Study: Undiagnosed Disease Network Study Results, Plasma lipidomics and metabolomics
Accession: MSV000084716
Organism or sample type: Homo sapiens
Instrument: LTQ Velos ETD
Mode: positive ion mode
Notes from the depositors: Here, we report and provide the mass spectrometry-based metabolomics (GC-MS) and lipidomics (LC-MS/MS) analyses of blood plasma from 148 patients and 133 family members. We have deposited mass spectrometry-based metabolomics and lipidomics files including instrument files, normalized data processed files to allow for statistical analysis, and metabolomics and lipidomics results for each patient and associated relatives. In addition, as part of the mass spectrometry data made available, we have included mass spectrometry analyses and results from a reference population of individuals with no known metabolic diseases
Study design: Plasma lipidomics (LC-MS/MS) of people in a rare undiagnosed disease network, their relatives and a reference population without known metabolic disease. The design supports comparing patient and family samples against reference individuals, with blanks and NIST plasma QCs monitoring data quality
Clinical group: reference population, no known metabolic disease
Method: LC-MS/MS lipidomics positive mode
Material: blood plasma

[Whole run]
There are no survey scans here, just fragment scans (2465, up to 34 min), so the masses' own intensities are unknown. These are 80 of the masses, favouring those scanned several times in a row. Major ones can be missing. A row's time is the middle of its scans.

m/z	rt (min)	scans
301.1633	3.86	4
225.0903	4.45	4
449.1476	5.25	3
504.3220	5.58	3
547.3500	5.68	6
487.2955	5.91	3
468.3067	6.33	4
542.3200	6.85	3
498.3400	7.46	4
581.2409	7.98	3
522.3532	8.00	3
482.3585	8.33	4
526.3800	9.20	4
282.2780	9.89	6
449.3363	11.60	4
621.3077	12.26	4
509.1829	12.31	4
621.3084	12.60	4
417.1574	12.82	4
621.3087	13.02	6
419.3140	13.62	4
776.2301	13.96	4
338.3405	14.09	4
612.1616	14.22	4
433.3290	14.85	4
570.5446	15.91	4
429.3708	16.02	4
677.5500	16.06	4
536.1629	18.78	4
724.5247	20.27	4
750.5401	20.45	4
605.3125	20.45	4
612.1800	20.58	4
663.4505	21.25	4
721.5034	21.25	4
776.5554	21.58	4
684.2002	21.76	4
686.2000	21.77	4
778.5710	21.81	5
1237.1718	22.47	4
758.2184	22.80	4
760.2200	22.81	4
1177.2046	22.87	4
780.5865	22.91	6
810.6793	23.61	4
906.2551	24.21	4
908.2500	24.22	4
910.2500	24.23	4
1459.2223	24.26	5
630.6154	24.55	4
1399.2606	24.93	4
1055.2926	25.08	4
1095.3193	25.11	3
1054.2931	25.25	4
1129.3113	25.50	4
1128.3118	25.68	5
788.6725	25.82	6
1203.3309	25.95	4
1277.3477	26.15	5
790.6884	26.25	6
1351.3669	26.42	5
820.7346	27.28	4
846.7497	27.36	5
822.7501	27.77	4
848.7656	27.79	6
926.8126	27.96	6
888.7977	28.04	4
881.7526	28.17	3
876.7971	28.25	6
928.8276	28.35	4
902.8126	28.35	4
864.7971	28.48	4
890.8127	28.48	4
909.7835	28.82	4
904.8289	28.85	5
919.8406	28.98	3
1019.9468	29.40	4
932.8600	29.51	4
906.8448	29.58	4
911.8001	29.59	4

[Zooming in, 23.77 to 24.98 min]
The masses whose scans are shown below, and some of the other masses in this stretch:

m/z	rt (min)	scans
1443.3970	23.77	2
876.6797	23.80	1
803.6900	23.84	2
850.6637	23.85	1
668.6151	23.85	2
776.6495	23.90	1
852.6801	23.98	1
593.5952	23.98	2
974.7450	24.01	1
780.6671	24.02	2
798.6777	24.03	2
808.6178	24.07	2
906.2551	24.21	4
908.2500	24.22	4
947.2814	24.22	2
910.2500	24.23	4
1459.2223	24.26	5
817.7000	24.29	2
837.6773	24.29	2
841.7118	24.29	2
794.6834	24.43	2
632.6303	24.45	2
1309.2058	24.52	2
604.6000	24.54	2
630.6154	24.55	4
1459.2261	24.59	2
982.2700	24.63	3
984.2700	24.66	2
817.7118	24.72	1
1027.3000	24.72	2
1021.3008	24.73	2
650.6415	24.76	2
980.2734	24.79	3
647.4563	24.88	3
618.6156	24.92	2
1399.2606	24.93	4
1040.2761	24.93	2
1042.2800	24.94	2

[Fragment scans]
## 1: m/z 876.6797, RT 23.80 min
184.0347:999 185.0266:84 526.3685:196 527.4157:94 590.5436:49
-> Tentative composition C52H95NO7P+. A better scan would help confirm this. Much of the strong signal is not assigned to this ion.

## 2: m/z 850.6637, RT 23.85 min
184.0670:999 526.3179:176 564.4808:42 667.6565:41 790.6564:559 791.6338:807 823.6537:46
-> Tentative composition C50H93NO7P+.

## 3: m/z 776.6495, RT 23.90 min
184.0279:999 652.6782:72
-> Tentative composition C44H91NO7P+. (p = 0.53).
Peak formulas, by exact mass:
  184.0279: C8H9O3P+•

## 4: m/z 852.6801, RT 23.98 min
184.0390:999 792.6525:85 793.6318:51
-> Probably PC O-42:4, C50H94NO7P, as [M+H]+. A better scan would help confirm this. (p = 0.83).
Peak formulas, by exact mass:
  184.0390: C11H6NO2+

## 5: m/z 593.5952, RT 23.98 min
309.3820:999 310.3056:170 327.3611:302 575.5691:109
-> Tentative composition C38H77N2O2+. Much of the strong signal is not assigned to this ion.

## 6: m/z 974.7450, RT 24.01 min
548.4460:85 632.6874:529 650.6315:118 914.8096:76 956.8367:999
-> Tentative composition C54H104NO13+. A better scan would help confirm this. Much of the strong signal is not assigned to this ion.

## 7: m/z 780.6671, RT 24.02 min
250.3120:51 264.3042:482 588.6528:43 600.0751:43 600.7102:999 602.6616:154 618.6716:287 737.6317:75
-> The ion is C47H90NO7+. A better scan would help confirm this. Much of the strong signal is not assigned to this ion.

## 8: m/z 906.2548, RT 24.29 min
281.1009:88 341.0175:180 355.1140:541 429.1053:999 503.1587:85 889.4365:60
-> Reads as siloxane background ion. A better scan would help confirm this. (p = 0.93)

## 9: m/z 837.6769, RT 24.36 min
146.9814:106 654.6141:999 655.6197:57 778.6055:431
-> Probably SM 42:1;O2, C47H95N2O6P, as [M+Na]+. (p = 0.83).
Peak formulas, by exact mass:
  778.6055: C44H86NNaO6P+ (loss of C3H9N)
  146.9814: C2H5NaO4P+

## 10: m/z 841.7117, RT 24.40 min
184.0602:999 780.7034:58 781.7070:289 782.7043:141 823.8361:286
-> Tentative composition C49H98N2O6P+. A better scan would help confirm this.

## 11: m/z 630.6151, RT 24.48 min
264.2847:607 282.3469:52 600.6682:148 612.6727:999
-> The ion is C42H80NO2+. A better scan would help confirm this. Much of the strong signal is not assigned to this ion.

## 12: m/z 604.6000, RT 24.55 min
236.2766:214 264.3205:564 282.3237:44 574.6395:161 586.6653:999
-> Tentative composition C40H78NO2+. A better scan would help confirm this. Much of the strong signal is not assigned to this ion.

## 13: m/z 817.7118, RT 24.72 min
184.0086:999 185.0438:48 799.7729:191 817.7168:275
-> Tentative composition C47H98N2O6P+. A better scan would help confirm this.

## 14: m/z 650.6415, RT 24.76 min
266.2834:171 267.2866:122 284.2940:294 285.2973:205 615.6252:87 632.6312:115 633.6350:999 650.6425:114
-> The ion is C42H84NO3+. Much of the strong signal is not assigned to this ion.

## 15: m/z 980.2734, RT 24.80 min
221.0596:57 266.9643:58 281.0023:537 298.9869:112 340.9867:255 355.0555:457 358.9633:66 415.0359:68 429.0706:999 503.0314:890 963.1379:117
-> C45H51NNaO22+; most likely C45H51NO22 as [M+Na]+. No structure assigned. A better scan would help confirm this. (p = 0.85).
Peak formulas, by exact mass:
  355.0555: C20H12NaO5+
  221.0596: C15H9O2+

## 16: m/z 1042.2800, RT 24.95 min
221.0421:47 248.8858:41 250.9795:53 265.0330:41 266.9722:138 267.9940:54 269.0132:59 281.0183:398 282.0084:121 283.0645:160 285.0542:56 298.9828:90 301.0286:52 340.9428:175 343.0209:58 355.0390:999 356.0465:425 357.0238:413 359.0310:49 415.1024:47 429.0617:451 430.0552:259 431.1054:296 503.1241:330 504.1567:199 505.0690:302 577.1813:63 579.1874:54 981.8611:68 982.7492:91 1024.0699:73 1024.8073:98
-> Reads as siloxane background ion. A better scan would help confirm this. (p = 0.93)

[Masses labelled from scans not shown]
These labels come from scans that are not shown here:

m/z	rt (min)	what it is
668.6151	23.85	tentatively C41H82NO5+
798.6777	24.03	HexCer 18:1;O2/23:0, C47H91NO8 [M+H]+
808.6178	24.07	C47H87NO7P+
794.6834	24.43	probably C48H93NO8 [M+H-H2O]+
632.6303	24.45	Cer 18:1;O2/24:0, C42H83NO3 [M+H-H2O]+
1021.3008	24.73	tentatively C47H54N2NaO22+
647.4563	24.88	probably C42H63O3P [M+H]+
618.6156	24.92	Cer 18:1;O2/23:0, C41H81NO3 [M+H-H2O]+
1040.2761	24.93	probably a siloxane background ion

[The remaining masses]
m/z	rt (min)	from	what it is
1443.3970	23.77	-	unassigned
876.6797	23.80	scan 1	tentatively C52H95NO7P+ (the spectrum may be mixed)
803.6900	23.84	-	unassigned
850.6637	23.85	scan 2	tentatively C50H93NO7P+
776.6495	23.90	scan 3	tentatively C44H91NO7P+
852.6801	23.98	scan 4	likely PC O-42:4, C50H94NO7P [M+H]+
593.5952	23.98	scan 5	tentatively C38H77N2O2+ (the spectrum may be mixed)
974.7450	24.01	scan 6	tentatively C54H104NO13+ (the spectrum may be mixed)
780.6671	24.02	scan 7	probably C47H90NO7+ (the spectrum may be mixed)
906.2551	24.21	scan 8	probably a siloxane background ion
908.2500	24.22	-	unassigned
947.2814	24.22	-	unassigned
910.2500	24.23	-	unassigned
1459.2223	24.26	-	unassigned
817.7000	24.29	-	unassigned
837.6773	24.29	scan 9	likely SM 42:1;O2, C47H95N2O6P [M+Na]+
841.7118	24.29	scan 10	tentatively C49H98N2O6P+
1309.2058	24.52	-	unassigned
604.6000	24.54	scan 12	tentatively C40H78NO2+ (the spectrum may be mixed)
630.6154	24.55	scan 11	probably C42H80NO2+ (the spectrum may be mixed)
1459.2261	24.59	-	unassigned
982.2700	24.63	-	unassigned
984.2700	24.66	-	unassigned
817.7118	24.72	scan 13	tentatively C47H98N2O6P+
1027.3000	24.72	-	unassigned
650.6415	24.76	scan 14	probably C42H84NO3+ (the spectrum may be mixed)
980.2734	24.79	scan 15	probably C45H51NO22 [M+Na]+
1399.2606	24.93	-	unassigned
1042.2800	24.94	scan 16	probably a siloxane background ion